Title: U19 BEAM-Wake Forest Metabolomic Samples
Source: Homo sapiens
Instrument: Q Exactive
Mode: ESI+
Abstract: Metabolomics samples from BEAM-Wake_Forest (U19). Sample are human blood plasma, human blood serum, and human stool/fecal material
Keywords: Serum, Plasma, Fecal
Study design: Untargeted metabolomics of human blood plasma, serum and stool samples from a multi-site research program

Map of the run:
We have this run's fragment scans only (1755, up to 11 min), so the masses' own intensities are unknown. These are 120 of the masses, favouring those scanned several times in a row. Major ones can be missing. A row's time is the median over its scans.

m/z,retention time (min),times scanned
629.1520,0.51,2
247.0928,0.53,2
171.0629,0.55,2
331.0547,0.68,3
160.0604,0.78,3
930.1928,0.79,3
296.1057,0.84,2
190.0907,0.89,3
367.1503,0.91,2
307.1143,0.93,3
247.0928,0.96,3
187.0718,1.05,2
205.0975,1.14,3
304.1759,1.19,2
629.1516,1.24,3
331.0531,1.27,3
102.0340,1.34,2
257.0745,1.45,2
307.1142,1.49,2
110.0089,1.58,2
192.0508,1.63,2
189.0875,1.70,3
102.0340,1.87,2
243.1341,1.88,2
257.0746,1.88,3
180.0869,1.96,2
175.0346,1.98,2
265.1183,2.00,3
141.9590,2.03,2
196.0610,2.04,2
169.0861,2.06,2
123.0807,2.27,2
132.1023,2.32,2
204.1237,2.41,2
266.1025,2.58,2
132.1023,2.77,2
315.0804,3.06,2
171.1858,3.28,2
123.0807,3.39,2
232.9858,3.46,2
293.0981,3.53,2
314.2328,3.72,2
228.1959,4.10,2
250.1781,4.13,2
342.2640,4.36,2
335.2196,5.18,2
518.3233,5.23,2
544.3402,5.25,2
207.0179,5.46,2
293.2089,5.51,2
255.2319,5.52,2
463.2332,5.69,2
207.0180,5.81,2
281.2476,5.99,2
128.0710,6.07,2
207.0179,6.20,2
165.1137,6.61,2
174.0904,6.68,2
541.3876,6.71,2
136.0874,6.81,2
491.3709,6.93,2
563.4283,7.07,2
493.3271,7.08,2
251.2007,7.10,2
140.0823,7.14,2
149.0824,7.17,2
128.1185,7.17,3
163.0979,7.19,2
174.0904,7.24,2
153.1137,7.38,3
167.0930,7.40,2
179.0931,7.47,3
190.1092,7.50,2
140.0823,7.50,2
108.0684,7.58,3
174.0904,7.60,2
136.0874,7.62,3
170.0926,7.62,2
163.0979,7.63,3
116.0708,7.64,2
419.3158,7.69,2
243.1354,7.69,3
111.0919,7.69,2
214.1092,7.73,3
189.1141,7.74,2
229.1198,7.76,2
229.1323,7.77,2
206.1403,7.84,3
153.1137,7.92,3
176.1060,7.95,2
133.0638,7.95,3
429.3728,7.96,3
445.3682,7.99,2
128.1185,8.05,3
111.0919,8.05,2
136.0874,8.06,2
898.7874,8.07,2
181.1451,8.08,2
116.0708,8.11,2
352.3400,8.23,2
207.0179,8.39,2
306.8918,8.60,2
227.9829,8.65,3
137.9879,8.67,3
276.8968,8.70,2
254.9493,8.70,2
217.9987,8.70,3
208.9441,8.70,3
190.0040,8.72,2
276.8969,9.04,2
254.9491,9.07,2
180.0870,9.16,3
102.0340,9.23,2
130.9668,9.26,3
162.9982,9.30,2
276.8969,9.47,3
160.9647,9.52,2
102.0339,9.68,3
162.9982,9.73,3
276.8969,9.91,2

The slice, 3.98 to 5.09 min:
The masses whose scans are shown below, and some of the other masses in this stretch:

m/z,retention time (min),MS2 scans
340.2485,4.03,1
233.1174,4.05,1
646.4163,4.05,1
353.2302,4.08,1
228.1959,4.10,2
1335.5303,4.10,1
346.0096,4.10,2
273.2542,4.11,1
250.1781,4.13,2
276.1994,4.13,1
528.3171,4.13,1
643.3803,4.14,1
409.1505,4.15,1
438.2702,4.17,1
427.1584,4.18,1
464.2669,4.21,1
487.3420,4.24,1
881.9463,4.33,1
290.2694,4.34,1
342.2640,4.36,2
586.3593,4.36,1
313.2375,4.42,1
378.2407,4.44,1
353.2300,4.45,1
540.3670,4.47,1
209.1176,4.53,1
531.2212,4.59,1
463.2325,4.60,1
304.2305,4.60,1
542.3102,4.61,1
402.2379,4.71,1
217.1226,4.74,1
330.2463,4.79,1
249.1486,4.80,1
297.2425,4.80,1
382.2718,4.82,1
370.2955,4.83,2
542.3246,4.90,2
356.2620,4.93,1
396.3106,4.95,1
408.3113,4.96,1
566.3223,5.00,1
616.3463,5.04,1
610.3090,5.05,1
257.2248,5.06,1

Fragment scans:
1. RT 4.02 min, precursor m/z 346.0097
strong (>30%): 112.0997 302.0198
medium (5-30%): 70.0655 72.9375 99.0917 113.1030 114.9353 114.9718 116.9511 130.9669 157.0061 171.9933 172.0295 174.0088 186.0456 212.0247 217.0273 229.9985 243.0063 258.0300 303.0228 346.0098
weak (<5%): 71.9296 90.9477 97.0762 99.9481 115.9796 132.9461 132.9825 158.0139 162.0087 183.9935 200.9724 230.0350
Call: Reads as iron adduct ion (FeC10H14N2O8+). A better scan would help confirm this.

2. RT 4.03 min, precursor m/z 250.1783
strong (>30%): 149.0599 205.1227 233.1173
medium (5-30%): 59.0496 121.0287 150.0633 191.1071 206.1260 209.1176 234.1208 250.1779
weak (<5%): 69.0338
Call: Ion formula C13H25NNaO2+; adduct and structure open. This ion alone may not settle the call. Some main peaks are unassigned, so the spectrum may be mixed.

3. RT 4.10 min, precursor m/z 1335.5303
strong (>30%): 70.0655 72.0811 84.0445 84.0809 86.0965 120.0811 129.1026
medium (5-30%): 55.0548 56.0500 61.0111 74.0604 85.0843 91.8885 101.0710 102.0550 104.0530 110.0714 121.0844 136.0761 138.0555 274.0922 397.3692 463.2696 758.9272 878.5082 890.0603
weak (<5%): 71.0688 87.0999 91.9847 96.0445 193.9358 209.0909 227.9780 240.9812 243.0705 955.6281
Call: By mass alone: 138.0555 C7H8NO2+, 136.0761 C8H10NO+, 129.1026 C6H13N2O+, 120.0811 C8H10N+, 110.0714 C5H8N3+, 102.0550 C4H8NO2+, 101.0710 C4H9N2O+, 86.0965 C5H12N+, 84.0809 C5H10N+, 84.0445 C4H6NO+, 74.0604 C3H8NO+, 72.0811 C4H10N+, 70.0655 C4H8N+, 56.0500 C3H6N+, 55.0548 C4H7+. Commonly read as 136.0761 (tyrosine immonium), 120.0811 (phenylalanine immonium), 110.0714 (histidine immonium), though other structures fit.

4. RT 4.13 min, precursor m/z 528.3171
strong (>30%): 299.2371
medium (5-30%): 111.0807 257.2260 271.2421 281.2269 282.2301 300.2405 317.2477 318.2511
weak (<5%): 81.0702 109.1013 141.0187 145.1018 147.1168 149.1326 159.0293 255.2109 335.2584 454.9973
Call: Tentatively 17alpha-hydroxypregnanolone glucuronide, CC(=O)C1(O)CCC2C3CCC4CC(OC5OC(C(=O)O)C(O)C(O)C5O)CCC4(C)C3CCC21C or a related isomer (C27H42O9, [M+NH4]+).
Candidates for C27H42O9 [M+NH4]+, with the chance of each: 17alpha-hydroxypregnanolone glucuronide, CC(=O)C1(O)CCC2C3CCC4CC(OC5OC(C(=O)O)C(O)C(O)C5O)CCC4(C)C3CCC21C (41%); CC12CCC(OC3OC(C(=O)O)C(O)C(O)C3O)CC1CCC1C2CCC2(C)C(C(=O)CO)CCC12 (3%); CC12CCC(O)CC1CCC1C2CCC2(C)C(C(=O)COC3OC(C(=O)O)C(O)C(O)C3O)CCC12 (3%); something else (53%)
Peak assignments: 111.0807 C7H11O+; 149.1326 C11H17+; 255.2109 C19H27+; 257.2260 C19H29+; 271.2421 C20H31+; 281.2269 C21H29+; 299.2371 C21H31O+; 317.2477 C21H33O2+; 335.2584 C21H35O3+

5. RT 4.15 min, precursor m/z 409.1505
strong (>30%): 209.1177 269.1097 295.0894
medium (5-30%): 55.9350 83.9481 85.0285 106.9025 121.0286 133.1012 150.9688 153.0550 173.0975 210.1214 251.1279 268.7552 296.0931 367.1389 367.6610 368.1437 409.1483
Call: By mass alone: 153.0550 C8H9O3+, 133.1012 C10H13+, 85.0285 C4H5O2+.

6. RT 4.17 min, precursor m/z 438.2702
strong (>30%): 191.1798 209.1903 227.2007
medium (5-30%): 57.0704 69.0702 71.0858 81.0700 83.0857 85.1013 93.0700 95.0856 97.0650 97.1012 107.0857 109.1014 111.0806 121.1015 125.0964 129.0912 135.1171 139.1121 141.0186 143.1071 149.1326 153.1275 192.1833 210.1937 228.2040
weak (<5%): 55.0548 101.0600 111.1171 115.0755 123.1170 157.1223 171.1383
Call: C20H40NO9+; most likely C20H36O9 as [M+NH4]+. No structure assigned.
Peak assignments: 55.0548 C4H7+; 57.0704 C4H9+; 69.0702 C5H9+; 71.0858 C5H11+; 81.0700 C6H9+; 83.0857 C6H11+; 85.1013 C6H13+; 93.0700 C7H9+; 95.0856 C7H11+; 97.0650 C6H9O+; 97.1012 C7H13+; 107.0857 C8H11+; 109.1014 C8H13+; 111.0806 C7H11O+; 111.1171 C8H15+; 121.1015 C9H13+; 125.0964 C8H13O+; 129.0912 C7H13O2+; 135.1171 C10H15+; 139.1121 C9H15O+; 141.0186 C6H5O4+; 143.1071 C8H15O2+; 149.1326 C11H17+; 153.1275 C10H17O+; 157.1223 C9H17O2+; 191.1798 C14H23+; 209.1903 C14H25O+; 227.2007 C14H27O2+

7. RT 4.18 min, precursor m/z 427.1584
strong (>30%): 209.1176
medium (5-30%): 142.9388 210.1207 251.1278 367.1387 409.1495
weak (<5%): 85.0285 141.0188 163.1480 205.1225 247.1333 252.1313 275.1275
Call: Ion formula C20H27O10+; adduct and structure open.
Peak assignments: 85.0285 C4H5O2+; 209.1176 C12H17O3+; 251.1278 C14H19O4+; 367.1387 C18H23O8+ (C2H4O2 lost); 409.1495 C20H25O9+ (H2O lost)

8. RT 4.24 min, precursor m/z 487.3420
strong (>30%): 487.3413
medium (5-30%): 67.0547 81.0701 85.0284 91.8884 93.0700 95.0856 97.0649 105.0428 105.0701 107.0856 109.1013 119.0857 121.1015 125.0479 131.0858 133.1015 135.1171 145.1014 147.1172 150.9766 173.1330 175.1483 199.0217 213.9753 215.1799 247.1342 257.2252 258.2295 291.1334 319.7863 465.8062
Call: Ion formula C30H47O5+; adduct and structure open.
Candidates for C30H46O5 [M+H]+, with the chance of each: 24-Hydroxyglycyrrhetic acid, CC1(C(=O)O)CCC2(C)CCC3(C)C(=CC(=O)C4C5(C)CCC(O)C(C)(CO)C5CCC43C)C2C1 (8%); actinidic acid, C=C1CCC2(C(=O)O)CCC3(C)C(=CCC4C5(C)CC(O)C(O)C(C)(CO)C5CCC43C)C2C1C (4%); CC1(C(=O)O)CCC2(C)CCC3(C)C(=CC(=O)C4C5(C)CC(O)C(O)C(C)(C)C5CCC43C)C2C1 (3%); Melilotigenin, CC1(C(=O)O)CC(=O)C2(C)CCC3(C)C(=CCC4C5(C)CCC(O)C(C)(CO)C5CCC43C)C2C1 (3%); something else (82%)
Peak assignments: 67.0547 C5H7+; 81.0701 C6H9+; 85.0284 C4H5O2+; 93.0700 C7H9+; 95.0856 C7H11+; 97.0649 C6H9O+; 105.0701 C8H9+; 107.0856 C8H11+; 109.1013 C8H13+; 119.0857 C9H11+; 121.1015 C9H13+; 131.0858 C10H11+; 133.1015 C10H13+; 135.1171 C10H15+; 145.1014 C11H13+; 147.1172 C11H15+; 173.1330 C13H17+; 175.1483 C13H19+; 215.1799 C16H23+; 247.1342 C15H19O3+; 487.3413 C30H47O5+ (precursor)

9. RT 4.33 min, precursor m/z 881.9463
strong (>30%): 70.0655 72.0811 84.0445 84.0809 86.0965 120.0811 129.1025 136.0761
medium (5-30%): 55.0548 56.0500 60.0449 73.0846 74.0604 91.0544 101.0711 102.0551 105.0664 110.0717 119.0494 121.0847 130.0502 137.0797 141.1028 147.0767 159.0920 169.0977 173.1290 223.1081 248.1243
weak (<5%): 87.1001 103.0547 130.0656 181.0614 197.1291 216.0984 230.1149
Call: By mass alone: 173.1290 C8H17N2O2+, 169.0977 C8H13N2O2+, 159.0920 C10H11N2+, 147.0767 C5H11N2O3+, 141.1028 C7H13N2O+, 136.0761 C8H10NO+, 130.0502 C5H8NO3+, 129.1025 C6H13N2O+, 120.0811 C8H10N+, 110.0717 C5H8N3+, 105.0664 C3H9N2O2+, 102.0551 C4H8NO2+, 101.0711 C4H9N2O+, 91.0544 C7H7+, 86.0965 C5H12N+, 84.0809 C5H10N+, 84.0445 C4H6NO+, 74.0604 C3H8NO+, 72.0811 C4H10N+, 70.0655 C4H8N+, 60.0449 C2H6NO+, 56.0500 C3H6N+, 55.0548 C4H7+. Commonly read as 136.0761 (tyrosine immonium), 120.0811 (phenylalanine immonium), 86.0965 (leucine or isoleucine immonium), though other structures fit.

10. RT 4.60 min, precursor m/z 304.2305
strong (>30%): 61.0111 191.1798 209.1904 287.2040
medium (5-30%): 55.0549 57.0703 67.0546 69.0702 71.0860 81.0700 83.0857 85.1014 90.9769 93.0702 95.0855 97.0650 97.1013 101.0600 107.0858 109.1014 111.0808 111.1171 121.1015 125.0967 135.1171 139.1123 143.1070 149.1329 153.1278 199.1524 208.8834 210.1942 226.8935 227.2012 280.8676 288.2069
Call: Ion formula C16H34NO2S+; adduct and structure open.
Peak assignments: 55.0549 C4H7+; 57.0703 C4H9+; 61.0111 C2H5S+; 67.0546 C5H7+; 69.0702 C5H9+; 71.0860 C5H11+; 81.0700 C6H9+; 83.0857 C6H11+; 85.1014 C6H13+; 93.0702 C7H9+; 95.0855 C7H11+; 97.0650 C6H9O+; 97.1013 C7H13+; 101.0600 C5H9O2+; 107.0858 C8H11+; 109.1014 C8H13+; 111.0808 C7H11O+; 111.1171 C8H15+; 121.1015 C9H13+; 125.0967 C8H13O+; 135.1171 C10H15+; 139.1123 C9H15O+; 143.1070 C8H15O2+; 149.1329 C11H17+; 153.1278 C10H17O+; 191.1798 C14H23+; 199.1524 C12H23S+; 209.1904 C14H25O+; 227.2012 C14H27O2+ (C2H7NS lost); 287.2040 C16H31O2S+ (NH3 lost)

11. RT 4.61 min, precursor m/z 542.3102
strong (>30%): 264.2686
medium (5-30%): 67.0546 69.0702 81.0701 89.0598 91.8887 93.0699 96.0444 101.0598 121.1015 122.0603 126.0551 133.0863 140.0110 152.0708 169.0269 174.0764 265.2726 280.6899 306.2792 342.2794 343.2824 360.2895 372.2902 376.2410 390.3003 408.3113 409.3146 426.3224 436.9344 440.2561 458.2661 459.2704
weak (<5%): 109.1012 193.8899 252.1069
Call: Best ion formula, uncertain: C24H49NO10P+.
Peak assignments: 67.0546 C5H7+; 69.0702 C5H9+; 81.0701 C6H9+; 89.0598 C4H9O2+; 93.0699 C7H9+; 96.0444 C5H6NO+; 101.0598 C5H9O2+; 109.1012 C8H13+; 121.1015 C9H13+; 122.0603 C7H8NO+; 126.0551 C6H8NO2+; 133.0863 C6H13O3+; 140.0110 C2H7NO4P+; 152.0708 C8H10NO2+; 169.0269 C4H10O5P+; 174.0764 C7H12NO4+; 264.2686 C18H34N+; 306.2792 C20H36NO+; 342.2794 C23H36NO+; 360.2895 C23H38NO2+; 440.2561 C23H39NO5P+; 458.2661 C23H41NO6P+

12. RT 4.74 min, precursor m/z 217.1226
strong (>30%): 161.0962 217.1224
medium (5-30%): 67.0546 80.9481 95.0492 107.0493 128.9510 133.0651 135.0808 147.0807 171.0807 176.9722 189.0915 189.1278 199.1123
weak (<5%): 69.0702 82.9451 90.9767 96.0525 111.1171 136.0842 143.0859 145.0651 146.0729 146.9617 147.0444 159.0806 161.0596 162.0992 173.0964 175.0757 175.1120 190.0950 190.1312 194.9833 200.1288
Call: Ion formula C14H17O2+; adduct and structure open.
Peak assignments: 67.0546 C5H7+; 69.0702 C5H9+; 95.0492 C6H7O+; 107.0493 C7H7O+; 133.0651 C9H9O+ (C5H8O lost); 135.0808 C9H11O+ (C5H6O lost); 143.0859 C11H11+ (C3H6O2 lost); 145.0651 C10H9O+ (C4H8O lost); 147.0444 C9H7O2+ (C5H10 lost); 147.0807 C10H11O+ (C4H6O lost); 159.0806 C11H11O+ (C3H6O lost); 161.0596 C10H9O2+ (C4H8 lost); 161.0962 C11H13O+ (C3H4O lost); 171.0807 C12H11O+ (C2H6O lost); 173.0964 C12H13O+ (C2H4O lost); 175.0757 C11H11O2+ (C3H6 lost); 175.1120 C12H15O+ (C2H2O lost); 189.0915 C12H13O2+ (C2H4 lost); 189.1278 C13H17O+ (CO lost); 199.1123 C14H15O+ (H2O lost); 217.1224 C14H17O2+ (precursor)

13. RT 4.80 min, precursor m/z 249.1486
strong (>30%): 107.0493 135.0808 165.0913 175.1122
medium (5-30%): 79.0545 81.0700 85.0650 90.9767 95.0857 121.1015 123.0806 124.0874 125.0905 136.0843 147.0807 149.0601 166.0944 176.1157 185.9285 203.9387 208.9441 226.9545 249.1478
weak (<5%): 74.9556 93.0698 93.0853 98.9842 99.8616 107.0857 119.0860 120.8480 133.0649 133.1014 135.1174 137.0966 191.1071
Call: C15H21O3+; most likely C15H20O3 as [M+H]+. No structure assigned.
Peak assignments: 79.0545 C6H7+; 81.0700 C6H9+; 85.0650 C5H9O+; 95.0857 C7H11+; 107.0493 C7H7O+; 107.0857 C8H11+; 121.1015 C9H13+; 123.0806 C8H11O+; 135.0808 C9H11O+; 135.1174 C10H15+; 137.0966 C9H13O+; 147.0807 C10H11O+; 149.0601 C9H9O2+; 165.0913 C10H13O2+ (C5H8O lost); 175.1122 C12H15O+ (C3H6O2 lost); 191.1071 C12H15O2+ (C3H6O lost); 249.1478 C15H21O3+ (precursor)

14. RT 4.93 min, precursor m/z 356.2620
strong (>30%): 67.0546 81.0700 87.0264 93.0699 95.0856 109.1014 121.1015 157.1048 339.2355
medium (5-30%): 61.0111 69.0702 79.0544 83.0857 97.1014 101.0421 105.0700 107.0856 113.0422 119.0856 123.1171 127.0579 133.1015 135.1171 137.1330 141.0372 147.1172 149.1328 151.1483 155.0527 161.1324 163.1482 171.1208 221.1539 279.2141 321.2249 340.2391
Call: Level 4: C20H38NO2S+.
Peak assignments: 61.0111 C2H5S+; 67.0546 C5H7+; 69.0702 C5H9+; 79.0544 C6H7+; 81.0700 C6H9+; 83.0857 C6H11+; 87.0264 C4H7S+; 93.0699 C7H9+; 95.0856 C7H11+; 97.1014 C7H13+; 101.0421 C5H9S+; 105.0700 C8H9+; 107.0856 C8H11+; 109.1014 C8H13+; 113.0422 C6H9S+; 119.0856 C9H11+; 121.1015 C9H13+; 123.1171 C9H15+; 127.0579 C7H11S+; 133.1015 C10H13+; 135.1171 C10H15+; 137.1330 C10H17+; 141.0372 C7H9OS+; 147.1172 C11H15+; 149.1328 C11H17+; 151.1483 C11H19+; 155.0527 C8H11OS+; 157.1048 C9H17S+; 161.1324 C12H17+; 163.1482 C12H19+; 171.1208 C10H19S+; 221.1539 C14H21O2+; 279.2141 C18H31S+ (C2H7NO2 lost); 321.2249 C20H33OS+ (H2O + NH3 lost); 339.2355 C20H35O2S+ (NH3 lost)

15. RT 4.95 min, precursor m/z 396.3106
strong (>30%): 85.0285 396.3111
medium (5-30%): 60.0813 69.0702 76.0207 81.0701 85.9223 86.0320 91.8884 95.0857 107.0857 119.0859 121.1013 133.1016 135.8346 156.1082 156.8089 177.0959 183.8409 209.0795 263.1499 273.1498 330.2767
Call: Best ion formula, uncertain: C23H42NO4+.
Peak assignments: 60.0813 C3H10N+; 69.0702 C5H9+; 81.0701 C6H9+; 85.0285 C4H5O2+; 95.0857 C7H11+; 107.0857 C8H11+; 119.0859 C9H11+; 121.1013 C9H13+; 133.1016 C10H13+; 396.3111 C23H42NO4+ (precursor)

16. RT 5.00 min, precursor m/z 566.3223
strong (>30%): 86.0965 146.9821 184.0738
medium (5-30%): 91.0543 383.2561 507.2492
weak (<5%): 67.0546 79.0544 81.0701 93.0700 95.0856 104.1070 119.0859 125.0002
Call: Ion formula C28H50NNaO7P+; adduct and structure open.
Peak assignments: 86.0965 C5H12N+; 91.0543 C7H7+; 104.1070 C5H14NO+; 146.9821 C2H5NaO4P+; 507.2492 C25H41NaO7P+ (C3H9N lost)

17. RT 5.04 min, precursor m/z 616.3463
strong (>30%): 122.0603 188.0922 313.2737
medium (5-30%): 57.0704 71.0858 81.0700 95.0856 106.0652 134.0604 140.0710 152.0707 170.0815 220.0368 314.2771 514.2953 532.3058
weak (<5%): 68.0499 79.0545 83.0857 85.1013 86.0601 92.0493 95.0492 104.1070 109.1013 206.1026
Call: C27H55NO12P+; most likely C27H54NO12P as [M+H]+. No structure assigned.
Candidates for C27H54NO12P [M+H]+, with the chance of each: CCCCCCCCCCCCCCCC(=O)OCC(O)COP(=O)(O)OCCNCC1(O)OCC(O)C(O)C1O (24%); CCCCCCCCCCCCCCCC(=O)OC(CO)COP(=O)(O)OCCNCC1(O)OCC(O)C(O)C1O (9%); something else (67%)
Peak assignments: 57.0704 C4H9+; 71.0858 C5H11+; 81.0700 C6H9+; 83.0857 C6H11+; 86.0601 C4H8NO+; 95.0856 C7H11+; 106.0652 C7H8N+; 122.0603 C7H8NO+; 134.0604 C8H8NO+; 140.0710 C7H10NO2+; 152.0707 C8H10NO2+; 170.0815 C8H12NO3+; 188.0922 C8H14NO4+; 206.1026 C8H16NO5+; 220.0368 C7H11NO5P+; 313.2737 C19H37O3+; 532.3058 C26H47NO8P+

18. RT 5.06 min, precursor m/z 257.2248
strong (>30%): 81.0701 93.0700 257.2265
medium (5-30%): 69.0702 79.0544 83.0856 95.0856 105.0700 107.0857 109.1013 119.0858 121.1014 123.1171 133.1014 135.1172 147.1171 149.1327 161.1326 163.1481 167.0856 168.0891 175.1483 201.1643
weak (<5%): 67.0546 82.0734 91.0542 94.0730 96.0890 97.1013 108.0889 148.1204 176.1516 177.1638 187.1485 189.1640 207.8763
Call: By mass alone: 163.1481 C12H19+, 161.1326 C12H17+, 149.1327 C11H17+, 147.1171 C11H15+, 135.1172 C10H15+, 133.1014 C10H13+, 123.1171 C9H15+, 121.1014 C9H13+, 119.0858 C9H11+, 109.1013 C8H13+, 107.0857 C8H11+, 105.0700 C8H9+, 97.1013 C7H13+, 95.0856 C7H11+, 93.0700 C7H9+, 91.0542 C7H7+, 83.0856 C6H11+, 81.0701 C6H9+, 79.0544 C6H7+, 69.0702 C5H9+, 67.0546 C5H7+.

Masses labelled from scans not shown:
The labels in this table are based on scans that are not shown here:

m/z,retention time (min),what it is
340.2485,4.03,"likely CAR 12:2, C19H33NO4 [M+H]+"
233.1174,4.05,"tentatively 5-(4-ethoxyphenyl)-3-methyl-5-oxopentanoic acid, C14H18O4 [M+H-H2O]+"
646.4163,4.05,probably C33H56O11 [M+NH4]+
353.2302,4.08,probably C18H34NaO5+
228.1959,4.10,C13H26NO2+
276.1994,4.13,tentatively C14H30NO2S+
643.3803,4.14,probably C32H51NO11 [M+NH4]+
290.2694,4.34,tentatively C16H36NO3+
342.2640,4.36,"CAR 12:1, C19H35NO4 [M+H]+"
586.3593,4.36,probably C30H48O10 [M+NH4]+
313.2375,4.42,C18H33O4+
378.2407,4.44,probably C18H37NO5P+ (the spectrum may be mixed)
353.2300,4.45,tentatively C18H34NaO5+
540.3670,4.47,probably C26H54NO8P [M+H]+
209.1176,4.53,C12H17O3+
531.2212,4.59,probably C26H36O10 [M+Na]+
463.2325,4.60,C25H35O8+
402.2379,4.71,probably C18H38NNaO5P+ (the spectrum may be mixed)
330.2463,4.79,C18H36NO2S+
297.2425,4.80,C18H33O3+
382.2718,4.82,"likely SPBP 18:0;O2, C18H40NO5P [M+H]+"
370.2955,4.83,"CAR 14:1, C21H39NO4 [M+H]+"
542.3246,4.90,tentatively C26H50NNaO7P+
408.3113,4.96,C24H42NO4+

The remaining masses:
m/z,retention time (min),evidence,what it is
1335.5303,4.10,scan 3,unassigned
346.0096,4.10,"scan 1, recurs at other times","probably an iron adduct ion (perhaps background, or a peak's tail)"
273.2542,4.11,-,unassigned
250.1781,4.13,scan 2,probably C13H25NNaO2+ (the spectrum may be mixed)
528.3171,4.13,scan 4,"tentatively 17alpha-hydroxypregnanolone glucuronide or an isomer, C27H42O9 [M+NH4]+"
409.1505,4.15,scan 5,unassigned
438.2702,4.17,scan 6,probably C20H36O9 [M+NH4]+
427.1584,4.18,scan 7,C20H27O10+
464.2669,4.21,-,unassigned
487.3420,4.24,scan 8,C30H47O5+
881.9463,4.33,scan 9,unassigned
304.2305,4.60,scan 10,C16H34NO2S+
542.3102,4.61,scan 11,tentatively C24H49NO10P+
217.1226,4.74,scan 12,C14H17O2+
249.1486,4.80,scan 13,probably C15H20O3 [M+H]+
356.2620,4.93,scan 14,C20H38NO2S+
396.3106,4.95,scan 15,tentatively C23H42NO4+
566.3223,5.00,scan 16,C28H50NNaO7P+
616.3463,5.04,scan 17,probably C27H54NO12P [M+H]+
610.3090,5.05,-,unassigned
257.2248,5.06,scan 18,unassigned